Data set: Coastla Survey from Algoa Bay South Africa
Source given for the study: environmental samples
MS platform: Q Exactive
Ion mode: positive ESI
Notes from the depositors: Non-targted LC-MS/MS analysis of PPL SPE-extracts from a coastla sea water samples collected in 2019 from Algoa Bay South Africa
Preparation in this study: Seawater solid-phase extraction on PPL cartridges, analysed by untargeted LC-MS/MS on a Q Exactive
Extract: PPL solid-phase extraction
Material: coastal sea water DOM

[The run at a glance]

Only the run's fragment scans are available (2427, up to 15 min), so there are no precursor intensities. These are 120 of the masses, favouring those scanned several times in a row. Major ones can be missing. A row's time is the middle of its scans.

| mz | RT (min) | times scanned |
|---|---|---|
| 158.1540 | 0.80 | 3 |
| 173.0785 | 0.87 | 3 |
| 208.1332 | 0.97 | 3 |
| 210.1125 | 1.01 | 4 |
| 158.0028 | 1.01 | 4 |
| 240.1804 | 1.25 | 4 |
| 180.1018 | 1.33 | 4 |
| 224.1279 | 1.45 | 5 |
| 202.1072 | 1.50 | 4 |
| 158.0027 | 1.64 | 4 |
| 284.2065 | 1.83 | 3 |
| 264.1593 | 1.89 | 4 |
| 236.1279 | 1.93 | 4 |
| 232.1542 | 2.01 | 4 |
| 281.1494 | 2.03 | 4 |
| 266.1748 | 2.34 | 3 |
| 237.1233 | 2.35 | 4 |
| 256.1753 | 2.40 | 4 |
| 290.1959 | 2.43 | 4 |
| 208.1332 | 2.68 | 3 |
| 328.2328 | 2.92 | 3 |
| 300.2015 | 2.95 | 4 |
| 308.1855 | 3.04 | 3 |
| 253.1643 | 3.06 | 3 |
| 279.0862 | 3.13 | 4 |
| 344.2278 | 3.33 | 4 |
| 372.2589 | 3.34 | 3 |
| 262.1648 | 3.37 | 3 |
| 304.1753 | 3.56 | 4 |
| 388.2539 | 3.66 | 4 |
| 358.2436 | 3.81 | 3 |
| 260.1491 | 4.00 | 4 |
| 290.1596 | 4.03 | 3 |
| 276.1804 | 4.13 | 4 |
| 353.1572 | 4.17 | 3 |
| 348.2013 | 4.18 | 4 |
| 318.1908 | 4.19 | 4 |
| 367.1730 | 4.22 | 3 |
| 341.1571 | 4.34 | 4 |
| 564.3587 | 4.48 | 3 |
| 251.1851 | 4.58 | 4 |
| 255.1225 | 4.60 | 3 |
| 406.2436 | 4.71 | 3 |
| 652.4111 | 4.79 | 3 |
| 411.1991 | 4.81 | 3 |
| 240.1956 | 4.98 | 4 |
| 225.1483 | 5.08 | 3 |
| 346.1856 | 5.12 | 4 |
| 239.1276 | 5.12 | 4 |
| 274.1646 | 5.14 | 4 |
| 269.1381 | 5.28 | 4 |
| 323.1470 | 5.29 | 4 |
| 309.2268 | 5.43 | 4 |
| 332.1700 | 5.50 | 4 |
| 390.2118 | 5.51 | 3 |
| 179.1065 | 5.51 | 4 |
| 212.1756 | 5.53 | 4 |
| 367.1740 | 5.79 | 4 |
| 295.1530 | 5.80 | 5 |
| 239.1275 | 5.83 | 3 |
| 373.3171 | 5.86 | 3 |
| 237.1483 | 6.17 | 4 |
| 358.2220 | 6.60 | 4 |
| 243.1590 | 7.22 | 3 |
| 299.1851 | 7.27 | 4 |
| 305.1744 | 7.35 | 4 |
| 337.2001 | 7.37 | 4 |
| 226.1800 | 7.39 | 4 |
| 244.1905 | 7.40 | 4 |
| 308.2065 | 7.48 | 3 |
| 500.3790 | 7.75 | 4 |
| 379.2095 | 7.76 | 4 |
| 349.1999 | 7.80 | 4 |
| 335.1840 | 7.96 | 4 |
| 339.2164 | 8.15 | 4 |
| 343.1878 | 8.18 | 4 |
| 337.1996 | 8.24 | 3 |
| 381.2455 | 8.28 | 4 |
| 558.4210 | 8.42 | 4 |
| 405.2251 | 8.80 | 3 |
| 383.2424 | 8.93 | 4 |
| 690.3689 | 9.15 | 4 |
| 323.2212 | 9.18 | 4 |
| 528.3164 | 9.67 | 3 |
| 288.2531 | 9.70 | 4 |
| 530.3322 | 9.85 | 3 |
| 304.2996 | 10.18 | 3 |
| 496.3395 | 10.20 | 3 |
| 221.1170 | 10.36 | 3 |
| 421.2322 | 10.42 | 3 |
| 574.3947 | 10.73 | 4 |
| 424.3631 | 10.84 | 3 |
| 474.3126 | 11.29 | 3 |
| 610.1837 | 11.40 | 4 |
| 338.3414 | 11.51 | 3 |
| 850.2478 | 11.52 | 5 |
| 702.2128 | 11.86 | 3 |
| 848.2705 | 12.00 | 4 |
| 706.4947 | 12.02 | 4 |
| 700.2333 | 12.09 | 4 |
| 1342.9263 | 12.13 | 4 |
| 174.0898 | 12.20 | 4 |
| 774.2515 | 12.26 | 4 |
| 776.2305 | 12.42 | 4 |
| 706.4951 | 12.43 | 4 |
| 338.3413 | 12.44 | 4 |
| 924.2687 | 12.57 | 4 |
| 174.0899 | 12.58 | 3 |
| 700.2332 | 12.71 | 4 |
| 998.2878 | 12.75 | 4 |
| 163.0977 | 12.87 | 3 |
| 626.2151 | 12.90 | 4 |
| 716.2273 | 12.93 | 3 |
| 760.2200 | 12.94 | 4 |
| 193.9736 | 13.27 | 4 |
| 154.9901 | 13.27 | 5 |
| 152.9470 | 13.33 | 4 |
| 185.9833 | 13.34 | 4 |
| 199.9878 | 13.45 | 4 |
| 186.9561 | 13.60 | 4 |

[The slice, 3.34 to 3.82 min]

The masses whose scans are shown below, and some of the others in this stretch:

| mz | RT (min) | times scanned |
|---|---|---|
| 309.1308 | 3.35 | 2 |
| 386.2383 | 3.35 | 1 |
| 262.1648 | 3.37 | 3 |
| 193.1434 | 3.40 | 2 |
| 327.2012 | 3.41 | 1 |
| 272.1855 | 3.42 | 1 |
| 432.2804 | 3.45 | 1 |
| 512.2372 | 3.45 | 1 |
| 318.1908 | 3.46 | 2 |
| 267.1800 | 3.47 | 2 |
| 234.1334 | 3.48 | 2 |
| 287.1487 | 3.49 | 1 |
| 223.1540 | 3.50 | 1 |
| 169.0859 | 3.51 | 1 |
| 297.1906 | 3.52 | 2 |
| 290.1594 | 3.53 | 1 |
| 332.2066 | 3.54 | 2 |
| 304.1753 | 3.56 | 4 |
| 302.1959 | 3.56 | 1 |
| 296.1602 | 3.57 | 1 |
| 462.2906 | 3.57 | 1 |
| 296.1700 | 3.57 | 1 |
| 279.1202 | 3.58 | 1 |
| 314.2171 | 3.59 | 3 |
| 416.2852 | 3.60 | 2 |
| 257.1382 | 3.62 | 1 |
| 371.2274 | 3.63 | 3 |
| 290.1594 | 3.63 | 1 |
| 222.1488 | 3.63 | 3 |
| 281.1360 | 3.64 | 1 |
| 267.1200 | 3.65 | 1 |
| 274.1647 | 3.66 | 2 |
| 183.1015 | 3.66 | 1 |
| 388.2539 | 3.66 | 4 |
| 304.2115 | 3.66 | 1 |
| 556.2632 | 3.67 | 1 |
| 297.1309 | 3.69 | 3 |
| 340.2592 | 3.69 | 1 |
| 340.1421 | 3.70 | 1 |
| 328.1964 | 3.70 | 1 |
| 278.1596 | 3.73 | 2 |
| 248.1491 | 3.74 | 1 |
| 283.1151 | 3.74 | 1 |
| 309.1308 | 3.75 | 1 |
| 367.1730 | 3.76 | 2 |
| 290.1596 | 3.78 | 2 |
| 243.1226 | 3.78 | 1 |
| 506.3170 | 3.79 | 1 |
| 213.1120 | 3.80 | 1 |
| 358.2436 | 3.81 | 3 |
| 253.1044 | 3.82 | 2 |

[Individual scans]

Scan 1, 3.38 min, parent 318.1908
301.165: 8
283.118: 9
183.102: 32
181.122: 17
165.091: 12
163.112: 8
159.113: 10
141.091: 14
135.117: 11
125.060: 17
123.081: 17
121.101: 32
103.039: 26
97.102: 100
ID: Best ion formula, uncertain: C15H28NO6+. Confidence 0.89.
Annotated peaks:
97.102 C7H13+
103.039 C4H7O3+
125.060 C7H9O2+
135.117 C10H15+
141.091 C8H13O2+
163.112 C11H15O+
165.091 C10H13O2+
181.122 C11H17O2+
183.102 C10H15O3+
301.165 C15H25O6+

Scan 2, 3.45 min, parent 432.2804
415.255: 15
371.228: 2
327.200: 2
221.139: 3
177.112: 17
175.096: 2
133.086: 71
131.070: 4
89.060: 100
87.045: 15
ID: Likely Nonaethylene glycol, OCCOCCOCCOCCOCCOCCOCCOCCOCCO (C18H38O10, [M+NH4]+). Confidence 0.88.
Annotated peaks:
87.045 C4H7O2+
89.060 C4H9O2+
131.070 C6H11O3+
133.086 C6H13O3+
177.112 C8H17O4+
415.255 C18H39O10+
Candidates for C18H38O10 [M+NH4]+, with the chance of each:
Nonaethylene glycol, OCCOCCOCCOCCOCCOCCOCCOCCOCCO 88%
other 12%

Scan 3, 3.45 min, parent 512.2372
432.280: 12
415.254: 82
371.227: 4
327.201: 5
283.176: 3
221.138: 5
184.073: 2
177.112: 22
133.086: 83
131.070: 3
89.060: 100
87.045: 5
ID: Likely O=S(=O)(O)OCCOCCOCCOCCOCCOCCOCCOCCOCCO (C18H38O13S, [M+NH4]+). Confidence 0.72.
Annotated peaks:
87.045 C4H7O2+
89.060 C4H9O2+
133.086 C6H13O3+
177.112 C8H17O4+
221.138 C10H21O5+
415.254 C18H39O10+
Candidates for C18H38O13S [M+NH4]+, with the chance of each:
O=S(=O)(O)OCCOCCOCCOCCOCCOCCOCCOCCOCCO 72%
other 28%

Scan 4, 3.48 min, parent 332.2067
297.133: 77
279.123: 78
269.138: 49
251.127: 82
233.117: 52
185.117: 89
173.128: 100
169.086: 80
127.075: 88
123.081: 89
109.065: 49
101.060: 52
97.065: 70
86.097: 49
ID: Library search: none. Formula: undetermined. By mass alone: 173.128 C8H17N2O2+, 127.075 C7H11O2+, 109.065 C7H9O+, 101.060 C5H9O2+, 97.065 C6H9O+, 86.097 C5H12N+. Commonly read as 86.097 (leucine or isoleucine immonium), though other structures fit.

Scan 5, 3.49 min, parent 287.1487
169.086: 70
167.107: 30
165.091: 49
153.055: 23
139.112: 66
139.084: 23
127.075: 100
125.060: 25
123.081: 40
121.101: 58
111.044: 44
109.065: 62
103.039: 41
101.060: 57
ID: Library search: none. Formula candidates: C14H23O6+, score 0.90. The first would be C14H22O6 as [M+H]+. Under C14H23O6+: fragment formulas: 169.086 C9H13O3+, 167.107 C10H15O2+, 165.091 C10H13O2+, 153.055 C8H9O3+, 139.112 C9H15O+, 127.075 C7H11O2+, 125.060 C7H9O2+, 111.044 C6H7O2+, 109.065 C7H9O+, 103.039 C4H7O3+, 101.060 C5H9O2+.

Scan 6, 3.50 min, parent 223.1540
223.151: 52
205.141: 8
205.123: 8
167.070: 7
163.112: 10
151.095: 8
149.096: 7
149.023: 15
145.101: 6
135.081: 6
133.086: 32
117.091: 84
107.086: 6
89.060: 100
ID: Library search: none. Formula candidates: C10H23O5+, score 0.92. The first would be C10H22O5 as [M+H]+. Under C10H23O5+: fragment formulas: 135.081 C9H11O+, 133.086 C6H13O3+, 117.091 C6H13O2+, 107.086 C8H11+, 89.060 C4H9O2+.

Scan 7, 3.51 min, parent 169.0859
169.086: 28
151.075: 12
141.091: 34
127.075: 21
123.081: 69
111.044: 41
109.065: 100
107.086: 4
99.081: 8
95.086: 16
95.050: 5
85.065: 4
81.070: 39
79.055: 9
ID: The ion is C9H13O3+. Confidence 1.00.
Annotated peaks:
79.055 C6H7+
81.070 C6H9+
85.065 C5H9O+
95.050 C6H7O+
95.086 C7H11+
99.081 C6H11O+
107.086 C8H11+
109.065 C7H9O+
111.044 C6H7O2+
127.075 C7H11O2+
141.091 C8H13O2+
151.075 C9H11O2+
169.086 C9H13O3+ precursor

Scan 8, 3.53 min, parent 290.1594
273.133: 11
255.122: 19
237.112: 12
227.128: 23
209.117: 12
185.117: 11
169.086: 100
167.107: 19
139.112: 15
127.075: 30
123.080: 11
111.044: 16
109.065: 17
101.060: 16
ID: The ion is C13H24NO6+. Confidence 0.99.
Annotated peaks:
101.060 C5H9O2+
109.065 C7H9O+
111.044 C6H7O2+
127.075 C7H11O2+
139.112 C9H15O+
167.107 C10H15O2+
169.086 C9H13O3+
185.117 C10H17O3+
209.117 C12H17O3+
227.128 C12H19O4+
237.112 C13H17O4+
255.122 C13H19O5+
273.133 C13H21O6+

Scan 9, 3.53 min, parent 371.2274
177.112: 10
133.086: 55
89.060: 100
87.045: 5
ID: The ion is C16H35O9+. Confidence 0.99.
Annotated peaks:
87.045 C4H7O2+
89.060 C4H9O2+
133.086 C6H13O3+
177.112 C8H17O4+

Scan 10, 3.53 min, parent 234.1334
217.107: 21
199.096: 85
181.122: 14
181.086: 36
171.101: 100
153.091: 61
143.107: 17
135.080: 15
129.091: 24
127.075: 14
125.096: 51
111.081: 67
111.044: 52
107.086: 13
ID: The ion is C10H20NO5+. Confidence 1.00.
Annotated peaks:
107.086 C8H11+
111.044 C6H7O2+
111.081 C7H11O+
125.096 C8H13O+
127.075 C7H11O2+
129.091 C7H13O2+
135.080 C9H11O+
143.107 C8H15O2+
153.091 C9H13O2+
171.101 C9H15O3+
181.086 C10H13O3+
199.096 C10H15O4+
217.107 C10H17O5+

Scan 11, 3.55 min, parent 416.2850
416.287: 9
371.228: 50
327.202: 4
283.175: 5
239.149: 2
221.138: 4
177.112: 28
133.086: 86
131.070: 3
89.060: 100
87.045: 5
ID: Ion C18H42NO9+, likely [M+NH4]+ of C18H38O9; structure open. Confidence 0.84. Likely class: Organooxygen compounds.
Annotated peaks:
87.045 C4H7O2+
89.060 C4H9O2+
133.086 C6H13O3+
177.112 C8H17O4+
283.175 C12H27O7+
327.202 C14H31O8+
371.228 C16H35O9+
416.287 C18H42NO9+ precursor
Candidates for C18H38O9 [M+NH4]+, with the chance of each:
3,6,9,12,15,18,21,24-octaoxahexacosan-1-ol, CCOCCOCCOCCOCCOCCOCCOCCOCCO 41%
other 59%

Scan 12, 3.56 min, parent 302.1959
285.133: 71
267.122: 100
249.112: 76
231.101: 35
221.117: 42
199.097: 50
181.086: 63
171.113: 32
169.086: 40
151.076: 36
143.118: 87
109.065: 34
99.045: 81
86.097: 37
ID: Best ion formula, uncertain: C15H28NO5+. Confidence 0.58.
Annotated peaks:
86.097 C5H12N+
99.045 C5H7O2+
109.065 C7H9O+
151.076 C9H11O2+
169.086 C9H13O3+
199.097 C10H15O4+
221.117 C13H17O3+

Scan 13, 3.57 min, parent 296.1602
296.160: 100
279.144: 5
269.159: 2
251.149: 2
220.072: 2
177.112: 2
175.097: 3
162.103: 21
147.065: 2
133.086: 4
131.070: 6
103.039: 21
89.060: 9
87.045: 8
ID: Ion C14H22N3O4+, likely [M+H]+ of C14H21N3O4; structure open. A better scan would help confirm this. Confidence 0.70.
Annotated peaks:
87.045 C4H7O2+
103.039 C4H7O3+
131.070 C6H11O3+
147.065 C6H11O4+
162.103 C9H12N3+
175.097 C8H15O4+
296.160 C14H22N3O4+ precursor
Candidates for C14H21N3O4 [M+H]+, with the chance of each:
Cc1cc2nc(N)n(CC(O)C(O)C(O)CO)c2cc1C (in silico) 16%
other 84%

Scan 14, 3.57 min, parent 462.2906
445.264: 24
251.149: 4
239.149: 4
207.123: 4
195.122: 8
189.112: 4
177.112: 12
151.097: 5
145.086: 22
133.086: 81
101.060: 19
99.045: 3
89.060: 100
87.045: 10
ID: Ion C19H44NO11+, likely [M+NH4]+ of C19H40O11; structure open. Confidence 0.95.
Annotated peaks:
87.045 C4H7O2+
89.060 C4H9O2+
101.060 C5H9O2+
133.086 C6H13O3+
145.086 C7H13O3+
151.097 C6H15O4+
177.112 C8H17O4+
189.112 C9H17O4+
195.122 C8H19O5+
239.149 C10H23O6+
445.264 C19H41O11+
Candidates for C19H40O11 [M+NH4]+, with the chance of each:
OCCOCCOCCOCCOCCOCCOCCOCCOCC(O)CO (in silico) 8%
OCCOCCOCCOCCOCCOCCOCCOCCOCCOCO 3%
other 89%

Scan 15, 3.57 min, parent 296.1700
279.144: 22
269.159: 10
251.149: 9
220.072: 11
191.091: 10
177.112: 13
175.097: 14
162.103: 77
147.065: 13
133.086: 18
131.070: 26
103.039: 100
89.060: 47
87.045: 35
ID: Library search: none. Formula: undetermined. Losses from the precursor: NH3 to 279.144, HCN to 269.159. By mass alone: 162.103 C9H12N3+, 147.065 C6H11O4+, 133.086 C6H13O3+, 131.070 C6H11O3+, 103.039 C4H7O3+, 89.060 C4H9O2+, 87.045 C4H7O2+. Commonly read as 133.086 (polyethylene glycol unit), 89.060 (polyethylene glycol unit), though other structures fit.

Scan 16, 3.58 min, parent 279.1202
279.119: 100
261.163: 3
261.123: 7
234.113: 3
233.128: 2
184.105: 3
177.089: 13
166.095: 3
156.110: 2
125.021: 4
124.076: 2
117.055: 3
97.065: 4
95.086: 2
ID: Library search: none. Formula: undetermined. By mass alone: 124.076 C7H10NO+, 117.055 C5H9O3+, 97.065 C6H9O+, 95.086 C7H11+.

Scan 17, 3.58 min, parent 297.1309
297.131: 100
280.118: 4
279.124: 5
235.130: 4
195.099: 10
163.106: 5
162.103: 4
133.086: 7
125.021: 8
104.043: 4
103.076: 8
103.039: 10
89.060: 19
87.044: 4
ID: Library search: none. Formula candidates: C11H17N6O4+, score 0.53. The first would be C11H16N6O4 as [M+H]+. Under C11H17N6O4+: assigned ions: 235.130 C10H15N6O+, 195.099 C7H11N6O+, 162.103 C9H12N3+, 133.086 C6H13O3+, 103.076 C5H11O2+, 103.039 C4H7O3+, 89.060 C4H9O2+, 87.044 C4H7O2+.

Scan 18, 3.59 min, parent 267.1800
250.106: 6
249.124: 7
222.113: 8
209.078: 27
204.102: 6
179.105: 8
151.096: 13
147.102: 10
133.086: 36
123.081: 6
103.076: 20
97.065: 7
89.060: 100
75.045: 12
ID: Ion C12H27O6+, likely [M+H]+ of C12H26O6; structure open. Confidence 0.97.
Annotated peaks:
75.045 C3H7O2+
89.060 C4H9O2+
97.065 C6H9O+
103.076 C5H11O2+
133.086 C6H13O3+
147.102 C7H15O3+
151.096 C6H15O4+

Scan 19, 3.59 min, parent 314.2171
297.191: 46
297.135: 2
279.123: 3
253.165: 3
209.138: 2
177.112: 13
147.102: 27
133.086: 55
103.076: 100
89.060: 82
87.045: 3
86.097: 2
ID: Likely hexaethylene glycol monomethyl ether, COCCOCCOCCOCCOCCOCCO (C13H28O7, [M+NH4]+). Confidence 0.80.
Annotated peaks:
89.060 C4H9O2+
103.076 C5H11O2+
133.086 C6H13O3+
147.102 C7H15O3+
297.191 C13H29O7+
Candidates for C13H28O7 [M+NH4]+, with the chance of each:
hexaethylene glycol monomethyl ether, COCCOCCOCCOCCOCCOCCO 80%
other 20%

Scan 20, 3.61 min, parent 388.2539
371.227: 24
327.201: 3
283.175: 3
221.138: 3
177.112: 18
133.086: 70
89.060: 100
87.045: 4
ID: C16H34O9, seen as [M+NH4]+; assigned to Octaethylene glycol, OCCOCCOCCOCCOCCOCCOCCOCCO. Confidence 0.91.
Annotated peaks:
89.060 C4H9O2+
133.086 C6H13O3+
177.112 C8H17O4+
371.227 C16H35O9+
Candidates for C16H34O9 [M+NH4]+, with the chance of each:
Octaethylene glycol, OCCOCCOCCOCCOCCOCCOCCOCCO 91%
other 9%

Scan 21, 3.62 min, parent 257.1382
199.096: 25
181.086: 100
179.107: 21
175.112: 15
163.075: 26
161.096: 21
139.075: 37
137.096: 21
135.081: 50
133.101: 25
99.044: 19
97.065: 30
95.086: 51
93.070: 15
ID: Ion C13H21O5+, likely [M+H]+ of C13H20O5; structure open. Confidence 0.80.
Annotated peaks:
93.070 C7H9+
95.086 C7H11+
97.065 C6H9O+
99.044 C5H7O2+
133.101 C10H13+
135.081 C9H11O+
137.096 C9H13O+
139.075 C8H11O2+
161.096 C11H13O+
163.075 C10H11O2+
175.112 C12H15O+
179.107 C11H15O2+
181.086 C10H13O3+
199.096 C10H15O4+

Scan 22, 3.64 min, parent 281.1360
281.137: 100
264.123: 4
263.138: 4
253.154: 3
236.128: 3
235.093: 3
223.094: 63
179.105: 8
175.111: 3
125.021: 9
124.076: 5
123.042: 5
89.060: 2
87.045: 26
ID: Best ion formula, uncertain: C13H22NaO5+. This spectrum alone may not be enough to confirm it. Confidence 0.52.
Annotated peaks:
87.045 C4H7O2+
123.042 C5H8NaO2+
125.021 C4H6NaO3+
175.111 C12H15O+
179.105 C9H16NaO2+
223.094 C10H16NaO4+
281.137 C13H22NaO5+ precursor

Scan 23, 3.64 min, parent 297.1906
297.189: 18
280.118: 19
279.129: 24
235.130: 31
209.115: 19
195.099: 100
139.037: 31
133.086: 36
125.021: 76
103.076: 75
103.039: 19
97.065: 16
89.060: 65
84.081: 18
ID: Appears at about the same time as scan 19, and together they fit one molecule, C13H28O7, as [M+NH4]+ there and [M+H]+ here. From this scan alone: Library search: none. Formula: undetermined. By mass alone: 133.086 C6H13O3+, 103.076 C5H11O2+, 97.065 C6H9O+, 89.060 C4H9O2+, 84.081 C5H10N+. Commonly read as 133.086 (polyethylene glycol unit), 89.060 (polyethylene glycol unit), 84.081 (lysine or pipecolate immonium), though other structures fit.

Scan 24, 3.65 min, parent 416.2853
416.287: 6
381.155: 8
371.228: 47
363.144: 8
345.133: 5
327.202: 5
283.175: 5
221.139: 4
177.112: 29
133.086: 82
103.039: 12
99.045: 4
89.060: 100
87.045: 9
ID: Ion C18H42NO9+, likely [M+NH4]+ of C18H38O9; structure open. Confidence 0.81.
Annotated peaks:
87.045 C4H7O2+
89.060 C4H9O2+
99.045 C5H7O2+
103.039 C4H7O3+
133.086 C6H13O3+
177.112 C8H17O4+
283.175 C12H27O7+
327.202 C14H31O8+
371.228 C16H35O9+
416.287 C18H42NO9+ precursor
Candidates for C18H38O9 [M+NH4]+, with the chance of each:
3,6,9,12,15,18,21,24-octaoxahexacosan-1-ol, CCOCCOCCOCCOCCOCCOCCOCCOCCO 41%
other 59%

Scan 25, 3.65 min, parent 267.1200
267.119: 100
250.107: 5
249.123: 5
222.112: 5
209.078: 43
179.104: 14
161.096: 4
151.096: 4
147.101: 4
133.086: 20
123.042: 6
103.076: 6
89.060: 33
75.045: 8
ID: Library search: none. Formula candidates: C12H20NaO5+, score 0.11. By mass alone: 147.101 C7H15O3+, 133.086 C6H13O3+, 103.076 C5H11O2+, 89.060 C4H9O2+, 75.045 C3H7O2+. Commonly read as 133.086 (polyethylene glycol unit), 89.060 (polyethylene glycol unit), though other structures fit.

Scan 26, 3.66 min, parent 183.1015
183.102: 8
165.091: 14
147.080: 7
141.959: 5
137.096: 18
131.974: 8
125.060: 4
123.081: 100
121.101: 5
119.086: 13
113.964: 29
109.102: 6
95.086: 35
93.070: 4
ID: The ion is C10H15O3+. Confidence 1.00.
Annotated peaks:
93.070 C7H9+
95.086 C7H11+
109.102 C8H13+
119.086 C9H11+
125.060 C7H9O2+
137.096 C9H13O+
147.080 C10H11O+
165.091 C10H13O2+
183.102 C10H15O3+ precursor

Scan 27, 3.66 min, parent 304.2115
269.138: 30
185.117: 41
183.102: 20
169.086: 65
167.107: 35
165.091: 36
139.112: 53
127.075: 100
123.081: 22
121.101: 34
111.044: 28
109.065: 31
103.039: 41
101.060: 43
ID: Ion C15H30NO5+, likely [M+NH4]+ of C15H26O5; structure open. Confidence 0.77.
Annotated peaks:
101.060 C5H9O2+
103.039 C4H7O3+
109.065 C7H9O+
111.044 C6H7O2+
127.075 C7H11O2+
139.112 C9H15O+
165.091 C10H13O2+
167.107 C10H15O2+
185.117 C10H17O3+

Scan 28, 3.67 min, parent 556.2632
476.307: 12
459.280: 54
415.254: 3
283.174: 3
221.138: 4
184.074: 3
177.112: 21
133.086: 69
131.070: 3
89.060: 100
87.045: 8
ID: [M+NH4]+ of C20H42O14S; best candidate, uncertain: O=S(=O)(O)OCCOCCOCCOCCOCCOCCOCCOCCOCCOCCO. Confidence 0.65.
Annotated peaks:
87.045 C4H7O2+
89.060 C4H9O2+
133.086 C6H13O3+
177.112 C8H17O4+
459.280 C20H43O11+
Candidates for C20H42O14S [M+NH4]+, with the chance of each:
O=S(=O)(O)OCCOCCOCCOCCOCCOCCOCCOCCOCCOCCO 65%
other 35%

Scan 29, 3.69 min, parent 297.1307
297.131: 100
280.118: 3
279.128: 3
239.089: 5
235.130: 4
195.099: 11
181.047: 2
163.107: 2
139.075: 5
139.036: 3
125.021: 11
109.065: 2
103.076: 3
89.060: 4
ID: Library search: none. Formula: undetermined. By mass alone: 109.065 C7H9O+, 103.076 C5H11O2+, 89.060 C4H9O2+. Commonly read as 89.060 (polyethylene glycol unit), though other structures fit.

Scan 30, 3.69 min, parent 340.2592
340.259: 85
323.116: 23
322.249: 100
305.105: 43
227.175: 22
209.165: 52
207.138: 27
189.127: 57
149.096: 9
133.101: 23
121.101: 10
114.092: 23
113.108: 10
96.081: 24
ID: Ion C18H34N3O3+, likely [M+H]+ of C18H33N3O3; structure open. Confidence 0.71.
Annotated peaks:
96.081 C6H10N+
113.108 C6H13N2+
114.092 C6H12NO+
133.101 C10H13+
149.096 C10H13O+
207.138 C13H19O2+
209.165 C12H21N2O+
227.175 C12H23N2O2+
322.249 C18H32N3O2+
340.259 C18H34N3O3+ precursor
Candidates, with the chance of each:
O=C1CCCCCNC(=O)CCCCCNC(=O)CCCCCN1 as [M+H]+ 26%
6-[6-(6-aminohexanoylamino)hexanoylamino]hexanoic acid, NCCCCCC(=O)NCCCCCC(=O)NCCCCCC(=O)O as [M+H-H2O]+ 5%
other 69%

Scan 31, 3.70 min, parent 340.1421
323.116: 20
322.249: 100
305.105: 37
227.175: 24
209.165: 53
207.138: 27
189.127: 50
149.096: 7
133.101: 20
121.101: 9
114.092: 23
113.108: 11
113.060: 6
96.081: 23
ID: Best ion formula, uncertain: C13H26NO7S+. Some main peaks are unassigned, so the spectrum may be mixed.

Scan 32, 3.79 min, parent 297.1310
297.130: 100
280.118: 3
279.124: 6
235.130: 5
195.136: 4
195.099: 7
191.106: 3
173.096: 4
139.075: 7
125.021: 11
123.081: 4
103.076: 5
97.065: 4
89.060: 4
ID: Ion C13H22NaO6+, likely [M+Na]+ of C13H22O6; structure open. Confidence 0.84.
Annotated peaks:
89.060 C4H9O2+
97.065 C6H9O+
103.076 C5H11O2+
125.021 C4H6NaO3+
139.075 C8H11O2+
173.096 C12H13O+
191.106 C12H15O2+
195.099 C9H16NaO3+
195.136 C10H20NaO2+
297.130 C13H22NaO6+ precursor

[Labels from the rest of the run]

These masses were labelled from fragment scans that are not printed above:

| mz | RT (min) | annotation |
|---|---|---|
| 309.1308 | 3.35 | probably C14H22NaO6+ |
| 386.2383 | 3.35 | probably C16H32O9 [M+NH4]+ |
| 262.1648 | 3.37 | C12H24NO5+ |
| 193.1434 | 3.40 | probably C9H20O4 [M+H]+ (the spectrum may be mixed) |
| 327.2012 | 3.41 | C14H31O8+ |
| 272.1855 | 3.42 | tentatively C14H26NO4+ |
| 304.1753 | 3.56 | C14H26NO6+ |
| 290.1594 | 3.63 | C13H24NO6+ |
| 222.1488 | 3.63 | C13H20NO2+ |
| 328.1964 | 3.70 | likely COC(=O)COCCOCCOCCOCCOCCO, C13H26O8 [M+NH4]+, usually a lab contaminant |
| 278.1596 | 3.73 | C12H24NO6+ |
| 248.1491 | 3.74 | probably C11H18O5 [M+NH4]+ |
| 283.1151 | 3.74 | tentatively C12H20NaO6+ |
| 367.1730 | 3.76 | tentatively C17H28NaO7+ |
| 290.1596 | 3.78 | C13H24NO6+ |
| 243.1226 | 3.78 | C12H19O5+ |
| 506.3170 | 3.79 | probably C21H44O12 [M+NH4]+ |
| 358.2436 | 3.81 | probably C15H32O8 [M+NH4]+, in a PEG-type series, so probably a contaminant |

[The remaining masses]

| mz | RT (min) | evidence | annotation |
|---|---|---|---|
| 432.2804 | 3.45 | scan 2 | likely Nonaethylene glycol, C18H38O10 [M+NH4]+, usually a lab contaminant |
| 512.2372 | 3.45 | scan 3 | likely O=S(=O)(O)OCCOCCOCCOCCOCCOCCOCCOCCOCCO, C18H38O13S [M+NH4]+, usually a lab contaminant |
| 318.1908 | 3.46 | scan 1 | tentatively C15H28NO6+ |
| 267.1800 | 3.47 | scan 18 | probably C12H26O6 [M+H]+ |
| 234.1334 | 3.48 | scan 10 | C10H20NO5+ |
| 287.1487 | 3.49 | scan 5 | unknown |
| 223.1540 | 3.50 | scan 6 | unknown |
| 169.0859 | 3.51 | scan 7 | C9H13O3+ |
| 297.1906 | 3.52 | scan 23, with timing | probably [M+H]+ of the molecule that gives 314.2171 (likely hexaethylene glycol monomethyl ether), usually a lab contaminant |
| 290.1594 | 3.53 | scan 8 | C13H24NO6+ |
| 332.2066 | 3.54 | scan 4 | unknown |
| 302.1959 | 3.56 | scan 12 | tentatively C15H28NO5+ |
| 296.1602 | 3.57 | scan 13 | probably C14H21N3O4 [M+H]+ |
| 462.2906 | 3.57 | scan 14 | probably C19H40O11 [M+NH4]+ |
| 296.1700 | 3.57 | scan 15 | unknown |
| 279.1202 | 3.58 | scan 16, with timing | probably [M+Na]+ of the molecule that gives 257.1382 (C13H20O5) |
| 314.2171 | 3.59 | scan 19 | likely hexaethylene glycol monomethyl ether, C13H28O7 [M+NH4]+, usually a lab contaminant |
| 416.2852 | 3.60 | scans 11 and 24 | probably C18H38O9 [M+NH4]+, in a PEG-type series, so probably a contaminant |
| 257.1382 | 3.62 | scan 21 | probably C13H20O5 [M+H]+ |
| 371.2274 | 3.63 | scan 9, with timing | probably [M+H]+ of the molecule that gives 388.2539 (Octaethylene glycol), usually a lab contaminant |
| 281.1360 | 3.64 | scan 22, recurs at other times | tentatively C13H22NaO5+ (perhaps background, or a peak's tail) |
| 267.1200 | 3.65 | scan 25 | unknown |
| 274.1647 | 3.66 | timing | probably [M+NH4]+ of the molecule that gives 257.1382 (C13H20O5) |
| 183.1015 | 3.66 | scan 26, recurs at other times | C10H15O3+ (perhaps background, or a peak's tail) |
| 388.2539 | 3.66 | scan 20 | Octaethylene glycol, C16H34O9 [M+NH4]+, usually a lab contaminant |
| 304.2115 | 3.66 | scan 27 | probably C15H26O5 [M+NH4]+ |
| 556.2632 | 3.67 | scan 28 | tentatively O=S(=O)(O)OCCOCCOCCOCCOCCOCCOCCOCCOCCOCCO, C20H42O14S [M+NH4]+, usually a lab contaminant |
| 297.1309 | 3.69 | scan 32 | probably C13H22O6 [M+Na]+ |
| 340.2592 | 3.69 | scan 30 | probably C18H33N3O3 [M+H]+ |
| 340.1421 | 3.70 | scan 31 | tentatively C13H26NO7S+ (the spectrum may be mixed) |
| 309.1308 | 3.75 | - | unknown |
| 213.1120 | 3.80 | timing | probably [M+H-H2O]+ of the molecule that gives 248.1491 (C11H18O5) |
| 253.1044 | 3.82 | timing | probably [M+Na]+ of the molecule that gives 248.1491 (C11H18O5) |

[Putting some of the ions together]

- At 3.59 min, 2 masses probably come from one molecule, likely hexaethylene glycol monomethyl ether (C13H28O7), usually a lab contaminant: 314.2171 [M+NH4]+ and 297.1906 [M+H]+.
- At 3.62 min, 3 masses probably come from one molecule, C13H20O5: 257.1382 [M+H]+, 279.1202 [M+Na]+ and 274.1647 [M+NH4]+.
- At 3.66 min, 2 masses probably come from one molecule, Octaethylene glycol (C16H34O9), usually a lab contaminant: 388.2539 [M+NH4]+ and 371.2274 [M+H]+.
- At 3.74 min, 3 masses probably come from one molecule, C11H18O5: 248.1491 [M+NH4]+, 253.1044 [M+Na]+ and 213.1120 [M+H-H2O]+.